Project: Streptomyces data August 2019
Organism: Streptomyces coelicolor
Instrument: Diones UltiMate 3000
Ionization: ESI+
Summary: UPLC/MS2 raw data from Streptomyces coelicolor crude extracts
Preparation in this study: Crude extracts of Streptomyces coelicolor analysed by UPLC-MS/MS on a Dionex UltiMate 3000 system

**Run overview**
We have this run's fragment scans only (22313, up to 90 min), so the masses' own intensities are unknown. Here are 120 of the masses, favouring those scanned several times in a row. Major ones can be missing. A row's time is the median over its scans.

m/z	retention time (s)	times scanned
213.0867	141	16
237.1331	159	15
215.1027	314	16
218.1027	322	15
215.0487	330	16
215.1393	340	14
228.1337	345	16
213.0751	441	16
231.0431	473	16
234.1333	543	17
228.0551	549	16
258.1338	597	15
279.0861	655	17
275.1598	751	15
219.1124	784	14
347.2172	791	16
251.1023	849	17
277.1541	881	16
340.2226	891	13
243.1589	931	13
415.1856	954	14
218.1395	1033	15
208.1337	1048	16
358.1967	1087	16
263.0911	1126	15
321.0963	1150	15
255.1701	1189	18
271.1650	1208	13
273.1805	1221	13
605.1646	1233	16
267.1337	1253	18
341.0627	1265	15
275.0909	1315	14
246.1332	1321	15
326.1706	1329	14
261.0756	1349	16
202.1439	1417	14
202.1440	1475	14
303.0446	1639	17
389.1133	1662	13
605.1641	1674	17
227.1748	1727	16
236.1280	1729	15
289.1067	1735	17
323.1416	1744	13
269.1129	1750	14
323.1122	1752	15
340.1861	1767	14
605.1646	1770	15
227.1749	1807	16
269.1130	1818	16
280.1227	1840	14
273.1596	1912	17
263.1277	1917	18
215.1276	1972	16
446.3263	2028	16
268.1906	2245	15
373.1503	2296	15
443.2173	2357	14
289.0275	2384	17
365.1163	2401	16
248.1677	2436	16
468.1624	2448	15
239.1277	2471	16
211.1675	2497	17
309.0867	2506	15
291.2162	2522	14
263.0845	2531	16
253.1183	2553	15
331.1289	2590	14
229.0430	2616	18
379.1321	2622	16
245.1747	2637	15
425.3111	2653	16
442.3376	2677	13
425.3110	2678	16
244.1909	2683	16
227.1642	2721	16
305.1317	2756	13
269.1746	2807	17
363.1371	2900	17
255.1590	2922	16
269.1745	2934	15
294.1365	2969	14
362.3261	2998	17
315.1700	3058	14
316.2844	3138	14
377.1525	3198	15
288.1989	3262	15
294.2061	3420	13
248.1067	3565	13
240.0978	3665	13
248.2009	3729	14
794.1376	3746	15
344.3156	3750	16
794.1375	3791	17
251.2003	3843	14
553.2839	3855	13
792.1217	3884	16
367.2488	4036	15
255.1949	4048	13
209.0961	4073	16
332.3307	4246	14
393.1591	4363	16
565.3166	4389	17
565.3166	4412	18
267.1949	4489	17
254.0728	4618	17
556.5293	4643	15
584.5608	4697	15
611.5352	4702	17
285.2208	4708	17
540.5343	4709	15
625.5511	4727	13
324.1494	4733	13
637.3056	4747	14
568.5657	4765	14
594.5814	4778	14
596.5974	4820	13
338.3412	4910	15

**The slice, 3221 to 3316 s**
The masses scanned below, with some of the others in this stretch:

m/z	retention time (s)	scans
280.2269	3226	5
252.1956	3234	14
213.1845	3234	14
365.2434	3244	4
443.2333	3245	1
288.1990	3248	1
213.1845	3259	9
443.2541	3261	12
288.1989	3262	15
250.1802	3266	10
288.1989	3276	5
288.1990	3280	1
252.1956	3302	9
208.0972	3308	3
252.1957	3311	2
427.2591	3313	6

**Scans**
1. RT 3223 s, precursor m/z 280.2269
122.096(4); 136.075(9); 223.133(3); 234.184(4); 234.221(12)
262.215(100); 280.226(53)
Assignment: Likely formula C17H29NO2 ([M+H]+, ion C17H30NO2+).
Assigned peaks: 280.226: C17H30NO2+ (precursor); 262.215: C17H28NO+ loss of H2O; 234.221: C16H28N+ loss of CH2O2; 234.184: C15H24NO+ loss of C2H6O; 136.075: C8H10NO+; 122.096: C8H12N+

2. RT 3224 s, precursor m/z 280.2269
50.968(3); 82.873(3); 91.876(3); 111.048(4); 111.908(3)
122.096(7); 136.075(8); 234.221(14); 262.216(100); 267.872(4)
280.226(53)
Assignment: Likely formula C17H29NO2 ([M+H]+, ion C17H30NO2+).
Assigned peaks: 280.226: C17H30NO2+ (precursor); 262.216: C17H28NO+ loss of H2O; 234.221: C16H28N+ loss of CH2O2; 136.075: C8H10NO+; 122.096: C8H12N+

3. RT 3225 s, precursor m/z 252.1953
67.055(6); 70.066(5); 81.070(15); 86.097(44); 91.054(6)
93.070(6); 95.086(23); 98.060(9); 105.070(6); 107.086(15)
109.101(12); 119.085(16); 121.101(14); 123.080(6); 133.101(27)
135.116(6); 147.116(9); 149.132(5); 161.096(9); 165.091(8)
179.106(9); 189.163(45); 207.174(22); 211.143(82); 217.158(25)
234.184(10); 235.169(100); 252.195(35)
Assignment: The ion is C15H26NO2+.
Assigned peaks: 252.195: C15H26NO2+ (precursor); 235.169: C15H23O2+ loss of NH3; 234.184: C15H24NO+ loss of H2O; 217.158: C15H21O+ loss of H2O + NH3; 207.174: C14H23O+ loss of CH3NO; 189.163: C14H21+ loss of CH5NO2; 179.106: C11H15O2+ loss of C4H11N; 165.091: C10H13O2+ loss of C5H13N; 149.132: C11H17+; 147.116: C11H15+; 135.116: C10H15+; 133.101: C10H13+; 123.080: C8H11O+; 121.101: C9H13+; 119.085: C9H11+; 109.101: C8H13+; 107.086: C8H11+; 105.070: C8H9+; 98.060: C5H8NO+; 95.086: C7H11+; 93.070: C7H9+; 91.054: C7H7+; 86.097: C5H12N+; 81.070: C6H9+; 70.066: C4H8N+; 67.055: C5H7+

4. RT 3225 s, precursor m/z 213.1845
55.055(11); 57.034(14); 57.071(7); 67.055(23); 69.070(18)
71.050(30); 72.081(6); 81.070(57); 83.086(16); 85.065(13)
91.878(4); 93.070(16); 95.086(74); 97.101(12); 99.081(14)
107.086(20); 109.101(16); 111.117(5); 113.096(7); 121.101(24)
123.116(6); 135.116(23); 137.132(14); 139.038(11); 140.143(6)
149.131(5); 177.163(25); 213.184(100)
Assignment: Likely formula C13H24O2 ([M+H]+, ion C13H25O2+).
Assigned peaks: 213.184: C13H25O2+ (precursor); 177.163: C13H21+ loss of 2 H2O; 149.131: C11H17+; 137.132: C10H17+ loss of C3H8O2; 135.116: C10H15+; 123.116: C9H15+ loss of C4H10O2; 113.096: C7H13O+; 111.117: C8H15+; 109.101: C8H13+; 107.086: C8H11+; 99.081: C6H11O+; 97.101: C7H13+; 95.086: C7H11+; 93.070: C7H9+; 85.065: C5H9O+; 83.086: C6H11+; 81.070: C6H9+; 71.050: C4H7O+; 69.070: C5H9+; 67.055: C5H7+; 57.071: C4H9+; 57.034: C3H5O+; 55.055: C4H7+

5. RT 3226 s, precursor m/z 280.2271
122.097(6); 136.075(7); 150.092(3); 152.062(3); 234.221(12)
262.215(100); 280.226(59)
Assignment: Likely formula C17H29NO2 ([M+H]+, ion C17H30NO2+).
Assigned peaks: 280.226: C17H30NO2+ (precursor); 262.215: C17H28NO+ loss of H2O; 234.221: C16H28N+ loss of CH2O2; 136.075: C8H10NO+; 122.097: C8H12N+

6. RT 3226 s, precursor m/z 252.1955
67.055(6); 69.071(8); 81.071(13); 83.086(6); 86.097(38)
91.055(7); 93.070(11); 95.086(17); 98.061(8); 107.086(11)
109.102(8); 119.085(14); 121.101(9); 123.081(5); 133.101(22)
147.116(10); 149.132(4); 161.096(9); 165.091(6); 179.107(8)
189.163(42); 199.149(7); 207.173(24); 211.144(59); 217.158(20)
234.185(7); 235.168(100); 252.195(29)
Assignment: The ion is C15H26NO2+.
Assigned peaks: 252.195: C15H26NO2+ (precursor); 235.168: C15H23O2+ loss of NH3; 234.185: C15H24NO+ loss of H2O; 217.158: C15H21O+ loss of H2O + NH3; 207.173: C14H23O+ loss of CH3NO; 199.149: C15H19+ loss of 2 H2O + NH3; 189.163: C14H21+ loss of CH5NO2; 179.107: C11H15O2+ loss of C4H11N; 165.091: C10H13O2+ loss of C5H13N; 149.132: C11H17+; 147.116: C11H15+; 133.101: C10H13+; 123.081: C8H11O+; 121.101: C9H13+; 119.085: C9H11+; 109.102: C8H13+; 107.086: C8H11+; 98.061: C5H8NO+; 95.086: C7H11+; 93.070: C7H9+; 91.055: C7H7+; 86.097: C5H12N+; 83.086: C6H11+; 81.071: C6H9+; 67.055: C5H7+

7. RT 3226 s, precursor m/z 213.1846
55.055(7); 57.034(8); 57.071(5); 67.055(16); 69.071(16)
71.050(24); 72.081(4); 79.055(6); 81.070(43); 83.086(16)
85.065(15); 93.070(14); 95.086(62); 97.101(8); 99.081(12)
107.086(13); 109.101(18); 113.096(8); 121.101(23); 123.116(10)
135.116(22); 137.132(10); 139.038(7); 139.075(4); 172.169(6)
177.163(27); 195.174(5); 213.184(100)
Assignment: The ion is C13H25O2+.
Assigned peaks: 213.184: C13H25O2+ (precursor); 195.174: C13H23O+ loss of H2O; 177.163: C13H21+ loss of 2 H2O; 137.132: C10H17+ loss of C3H8O2; 135.116: C10H15+; 123.116: C9H15+ loss of C4H10O2; 113.096: C7H13O+; 109.101: C8H13+; 107.086: C8H11+; 99.081: C6H11O+; 97.101: C7H13+; 95.086: C7H11+; 93.070: C7H9+; 85.065: C5H9O+; 83.086: C6H11+; 81.070: C6H9+; 79.055: C6H7+; 71.050: C4H7O+; 69.071: C5H9+; 67.055: C5H7+; 57.071: C4H9+; 57.034: C3H5O+; 55.055: C4H7+

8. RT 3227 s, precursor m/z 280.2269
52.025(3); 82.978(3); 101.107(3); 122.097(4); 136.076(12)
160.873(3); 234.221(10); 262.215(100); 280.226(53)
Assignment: Likely formula C17H29NO2 ([M+H]+, ion C17H30NO2+).
Assigned peaks: 280.226: C17H30NO2+ (precursor); 262.215: C17H28NO+ loss of H2O; 234.221: C16H28N+ loss of CH2O2; 136.076: C8H10NO+

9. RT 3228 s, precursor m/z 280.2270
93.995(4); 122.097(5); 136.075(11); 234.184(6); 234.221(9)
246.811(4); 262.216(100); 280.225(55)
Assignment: Likely formula C17H29NO2 ([M+H]+, ion C17H30NO2+).
Assigned peaks: 280.225: C17H30NO2+ (precursor); 262.216: C17H28NO+ loss of H2O; 234.221: C16H28N+ loss of CH2O2; 234.184: C15H24NO+ loss of C2H6O; 136.075: C8H10NO+; 122.097: C8H12N+

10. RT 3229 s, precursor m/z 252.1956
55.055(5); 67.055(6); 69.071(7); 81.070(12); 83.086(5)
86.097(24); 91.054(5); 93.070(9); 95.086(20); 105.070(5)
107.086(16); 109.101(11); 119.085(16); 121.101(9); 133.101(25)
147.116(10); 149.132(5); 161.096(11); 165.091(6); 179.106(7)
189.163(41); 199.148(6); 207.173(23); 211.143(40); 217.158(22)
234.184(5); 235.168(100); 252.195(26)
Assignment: The ion is C15H26NO2+.
Assigned peaks: 252.195: C15H26NO2+ (precursor); 235.168: C15H23O2+ loss of NH3; 234.184: C15H24NO+ loss of H2O; 217.158: C15H21O+ loss of H2O + NH3; 207.173: C14H23O+ loss of CH3NO; 199.148: C15H19+ loss of 2 H2O + NH3; 189.163: C14H21+ loss of CH5NO2; 179.106: C11H15O2+ loss of C4H11N; 165.091: C10H13O2+ loss of C5H13N; 149.132: C11H17+; 147.116: C11H15+; 133.101: C10H13+; 121.101: C9H13+; 119.085: C9H11+; 109.101: C8H13+; 107.086: C8H11+; 105.070: C8H9+; 95.086: C7H11+; 93.070: C7H9+; 91.054: C7H7+; 83.086: C6H11+; 81.070: C6H9+; 69.071: C5H9+; 67.055: C5H7+; 55.055: C4H7+

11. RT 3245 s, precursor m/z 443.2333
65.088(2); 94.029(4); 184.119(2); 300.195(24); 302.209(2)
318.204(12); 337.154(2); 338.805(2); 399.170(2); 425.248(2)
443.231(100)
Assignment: Tentative composition C28H31N2O3+.
Assigned peaks: 443.231: C28H31N2O3+ (precursor); 399.170: C25H23N2O3+ loss of C3H8; 337.154: C20H21N2O3+; 300.195: C19H26NO2+; 94.029: C5H4NO+

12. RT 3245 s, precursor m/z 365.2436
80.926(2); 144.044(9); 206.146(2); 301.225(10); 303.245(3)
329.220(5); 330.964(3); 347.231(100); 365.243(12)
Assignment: Likely formula C20H32N2O4 ([M+H]+, ion C20H33N2O4+).
Assigned peaks: 365.243: C20H33N2O4+ (precursor); 347.231: C20H31N2O3+ loss of H2O; 329.220: C20H29N2O2+ loss of 2 H2O; 301.225: C19H29N2O+ loss of CH2O2 + H2O; 144.044: C9H6NO+
Structure candidates for C20H32N2O4 [M+H]+, most likely first: O=C(O)C1CC(C2CC(C(=O)O)C3CCCCC3N2)NC2CCCCC21, p=7%; O=C(O)CCCCCCCCCCCCCC(=O)Nc1ncccc1O (in silico), p=4%; other, p=89%

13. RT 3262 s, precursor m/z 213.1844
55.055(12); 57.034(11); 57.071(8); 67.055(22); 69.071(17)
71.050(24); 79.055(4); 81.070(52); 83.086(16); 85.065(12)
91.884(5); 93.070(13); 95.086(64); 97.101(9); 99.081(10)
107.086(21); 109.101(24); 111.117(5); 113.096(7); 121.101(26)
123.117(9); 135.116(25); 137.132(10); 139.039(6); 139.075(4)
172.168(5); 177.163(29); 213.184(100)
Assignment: Likely formula C13H24O2 ([M+H]+, ion C13H25O2+).
Assigned peaks: 213.184: C13H25O2+ (precursor); 177.163: C13H21+ loss of 2 H2O; 137.132: C10H17+ loss of C3H8O2; 135.116: C10H15+; 123.117: C9H15+ loss of C4H10O2; 113.096: C7H13O+; 111.117: C8H15+; 109.101: C8H13+; 107.086: C8H11+; 99.081: C6H11O+; 97.101: C7H13+; 95.086: C7H11+; 93.070: C7H9+; 85.065: C5H9O+; 83.086: C6H11+; 81.070: C6H9+; 79.055: C6H7+; 71.050: C4H7O+; 69.071: C5H9+; 67.055: C5H7+; 57.071: C4H9+; 57.034: C3H5O+; 55.055: C4H7+

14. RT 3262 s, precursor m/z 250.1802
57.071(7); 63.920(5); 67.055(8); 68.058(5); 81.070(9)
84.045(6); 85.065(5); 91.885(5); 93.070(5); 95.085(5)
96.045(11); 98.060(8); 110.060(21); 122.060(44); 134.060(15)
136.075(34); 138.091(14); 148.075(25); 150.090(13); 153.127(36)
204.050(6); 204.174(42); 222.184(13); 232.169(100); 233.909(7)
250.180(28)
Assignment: Likely formula C15H23NO2 ([M+H]+, ion C15H24NO2+).
Assigned peaks: 250.180: C15H24NO2+ (precursor); 232.169: C15H22NO+ loss of H2O; 222.184: C14H24NO+ loss of CO; 204.174: C14H22N+ loss of CH2O2; 153.127: C10H17O+ loss of C5H7NO; 150.090: C9H12NO+; 148.075: C9H10NO+; 138.091: C8H12NO+; 136.075: C8H10NO+; 134.060: C8H8NO+; 122.060: C7H8NO+; 110.060: C6H8NO+; 98.060: C5H8NO+; 96.045: C5H6NO+; 95.085: C7H11+; 93.070: C7H9+; 85.065: C5H9O+; 84.045: C4H6NO+; 81.070: C6H9+; 67.055: C5H7+; 57.071: C4H9+
Structure candidates for C15H23NO2 [M+H]+, most likely first: CCCCCC(O)C=CCNc1ccc(O)cc1, p=5%; 4-(4,8-dimethyl-6-oxonon-4-enyl)-1,2-dihydropyrrol-5-one, CC(=CC(=O)CC(C)C)CCCC1=CCNC1=O, p=5%; other, p=90%

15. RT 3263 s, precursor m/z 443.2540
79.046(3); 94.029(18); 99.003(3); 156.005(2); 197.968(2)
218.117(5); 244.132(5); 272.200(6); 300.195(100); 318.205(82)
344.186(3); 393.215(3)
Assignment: The ion is C25H35N2O5+.
Assigned peaks: 318.205: C19H28NO3+; 300.195: C19H26NO2+; 272.200: C18H26NO+; 244.132: C15H18NO2+; 218.117: C13H16NO2+; 94.029: C5H4NO+

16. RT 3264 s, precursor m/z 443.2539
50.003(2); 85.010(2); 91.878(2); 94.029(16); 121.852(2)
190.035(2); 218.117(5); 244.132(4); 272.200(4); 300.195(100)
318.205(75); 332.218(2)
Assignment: The ion is C25H35N2O5+.
Assigned peaks: 318.205: C19H28NO3+; 300.195: C19H26NO2+; 272.200: C18H26NO+; 244.132: C15H18NO2+; 218.117: C13H16NO2+; 94.029: C5H4NO+

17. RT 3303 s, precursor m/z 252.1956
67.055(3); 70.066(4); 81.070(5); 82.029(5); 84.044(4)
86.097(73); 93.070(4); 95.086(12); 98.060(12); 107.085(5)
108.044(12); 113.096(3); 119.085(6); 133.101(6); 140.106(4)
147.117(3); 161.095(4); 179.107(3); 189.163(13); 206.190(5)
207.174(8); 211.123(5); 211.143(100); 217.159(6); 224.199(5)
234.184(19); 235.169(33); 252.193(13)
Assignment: The ion is C15H26NO2+.
Assigned peaks: 252.193: C15H26NO2+ (precursor); 235.169: C15H23O2+ loss of NH3; 234.184: C15H24NO+ loss of H2O; 224.199: C14H26NO+ loss of CO; 217.159: C15H21O+ loss of H2O + NH3; 207.174: C14H23O+ loss of CH3NO; 206.190: C14H24N+ loss of CH2O2; 189.163: C14H21+ loss of CH5NO2; 133.101: C10H13+; 119.085: C9H11+; 108.044: C6H6NO+; 107.085: C8H11+; 98.060: C5H8NO+; 95.086: C7H11+; 86.097: C5H12N+; 84.044: C4H6NO+; 82.029: C4H4NO+; 81.070: C6H9+; 70.066: C4H8N+

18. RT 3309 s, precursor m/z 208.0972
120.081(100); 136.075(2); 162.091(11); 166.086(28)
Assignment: [M+H]+ of C11H13NO3; best candidate, uncertain: N-acetylphenylalanine, CC(=O)NC(Cc1ccccc1)C(=O)O. Likely class: Carboxylic acids and derivatives.
Assigned peaks: 166.086: C9H12NO2+ loss of C2H2O; 162.091: C10H12NO+ loss of CH2O2; 120.081: C8H10N+ loss of C3H4O3
Structure candidates for C11H13NO3 [M+H]+, most likely first: N-acetylphenylalanine, CC(=O)NC(Cc1ccccc1)C(=O)O, p=61%; other, p=39%

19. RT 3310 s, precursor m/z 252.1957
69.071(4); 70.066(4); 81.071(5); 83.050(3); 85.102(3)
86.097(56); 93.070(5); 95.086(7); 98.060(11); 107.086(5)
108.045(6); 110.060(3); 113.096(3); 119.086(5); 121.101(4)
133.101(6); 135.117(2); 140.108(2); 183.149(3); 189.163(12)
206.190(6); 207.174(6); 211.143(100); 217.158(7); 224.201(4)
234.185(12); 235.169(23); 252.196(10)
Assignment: The ion is C15H26NO2+.
Assigned peaks: 252.196: C15H26NO2+ (precursor); 235.169: C15H23O2+ loss of NH3; 234.185: C15H24NO+ loss of H2O; 224.201: C14H26NO+ loss of CO; 217.158: C15H21O+ loss of H2O + NH3; 207.174: C14H23O+ loss of CH3NO; 206.190: C14H24N+ loss of CH2O2; 189.163: C14H21+ loss of CH5NO2; 133.101: C10H13+; 121.101: C9H13+; 119.086: C9H11+; 108.045: C6H6NO+; 107.086: C8H11+; 98.060: C5H8NO+; 95.086: C7H11+; 93.070: C7H9+; 86.097: C5H12N+; 81.071: C6H9+

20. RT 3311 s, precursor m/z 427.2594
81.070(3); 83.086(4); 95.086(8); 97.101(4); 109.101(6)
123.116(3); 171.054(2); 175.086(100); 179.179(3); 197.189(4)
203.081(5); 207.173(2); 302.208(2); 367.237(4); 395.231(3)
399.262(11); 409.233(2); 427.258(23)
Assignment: Likely formula C25H34N2O4 ([M+H]+, ion C25H35N2O4+). This scan alone may not settle the call.
Assigned peaks: 427.258: C25H35N2O4+ (precursor); 399.262: C24H35N2O3+ loss of CO; 203.081: C11H11N2O2+; 197.189: C13H25O+; 175.086: C10H11N2O+; 109.101: C8H13+; 97.101: C7H13+; 95.086: C7H11+; 83.086: C6H11+
Structure candidates for C25H34N2O4 [M+H]+, most likely first: CCCCCCCCCCCC1=C(O)C(=O)C=C(Nc2ccc(NC(C)=O)cc2)C1=O, p=29%; other, p=71%

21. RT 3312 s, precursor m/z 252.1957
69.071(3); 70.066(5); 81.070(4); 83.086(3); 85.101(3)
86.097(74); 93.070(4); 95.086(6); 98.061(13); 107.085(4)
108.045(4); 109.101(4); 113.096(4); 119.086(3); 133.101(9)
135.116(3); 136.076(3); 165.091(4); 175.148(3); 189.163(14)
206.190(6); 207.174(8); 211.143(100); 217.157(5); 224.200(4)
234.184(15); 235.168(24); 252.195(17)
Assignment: The ion is C15H26NO2+.
Assigned peaks: 252.195: C15H26NO2+ (precursor); 235.168: C15H23O2+ loss of NH3; 234.184: C15H24NO+ loss of H2O; 224.200: C14H26NO+ loss of CO; 217.157: C15H21O+ loss of H2O + NH3; 207.174: C14H23O+ loss of CH3NO; 206.190: C14H24N+ loss of CH2O2; 189.163: C14H21+ loss of CH5NO2; 165.091: C10H13O2+ loss of C5H13N; 133.101: C10H13+; 98.061: C5H8NO+; 95.086: C7H11+; 86.097: C5H12N+; 70.066: C4H8N+

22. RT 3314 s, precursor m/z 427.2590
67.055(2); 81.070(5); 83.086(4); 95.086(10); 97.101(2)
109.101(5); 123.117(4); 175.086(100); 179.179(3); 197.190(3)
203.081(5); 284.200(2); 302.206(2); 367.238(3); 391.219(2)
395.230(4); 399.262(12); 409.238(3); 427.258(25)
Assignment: Tentative composition C25H35N2O4+. This scan alone may not settle the call.
Assigned peaks: 427.258: C25H35N2O4+ (precursor); 399.262: C24H35N2O3+ loss of CO; 203.081: C11H11N2O2+; 175.086: C10H11N2O+; 109.101: C8H13+; 95.086: C7H11+; 83.086: C6H11+; 81.070: C6H9+
Structure candidates for C25H34N2O4 [M+H]+, most likely first: CCCCCCCCCCCC1=C(O)C(=O)C=C(Nc2ccc(NC(C)=O)cc2)C1=O, p=26%; other, p=74%

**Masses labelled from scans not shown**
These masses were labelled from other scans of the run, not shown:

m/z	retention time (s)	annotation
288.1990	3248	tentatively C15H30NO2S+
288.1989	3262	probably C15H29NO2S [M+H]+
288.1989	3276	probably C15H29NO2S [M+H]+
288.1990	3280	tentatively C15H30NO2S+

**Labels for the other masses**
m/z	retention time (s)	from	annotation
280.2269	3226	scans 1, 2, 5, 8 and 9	probably C17H29NO2 [M+H]+
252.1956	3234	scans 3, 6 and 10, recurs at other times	C15H26NO2+ (perhaps background, or a peak's tail)
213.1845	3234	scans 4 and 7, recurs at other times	probably C13H24O2 [M+H]+ (perhaps background, or a peak's tail)
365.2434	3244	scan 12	probably C20H32N2O4 [M+H]+
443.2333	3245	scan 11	tentatively C28H31N2O3+
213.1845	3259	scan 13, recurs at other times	probably C13H24O2 [M+H]+ (perhaps background, or a peak's tail)
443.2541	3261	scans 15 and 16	C25H35N2O5+
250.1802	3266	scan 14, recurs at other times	probably C15H23NO2 [M+H]+ (perhaps background, or a peak's tail)
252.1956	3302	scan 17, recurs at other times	C15H26NO2+ (perhaps background, or a peak's tail)
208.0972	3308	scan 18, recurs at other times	tentatively N-acetylphenylalanine, C11H13NO3 [M+H]+ (perhaps background, or a peak's tail)
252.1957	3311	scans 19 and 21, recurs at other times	C15H26NO2+ (perhaps background, or a peak's tail)
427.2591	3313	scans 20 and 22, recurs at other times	probably C25H34N2O4 [M+H]+ (perhaps background, or a peak's tail)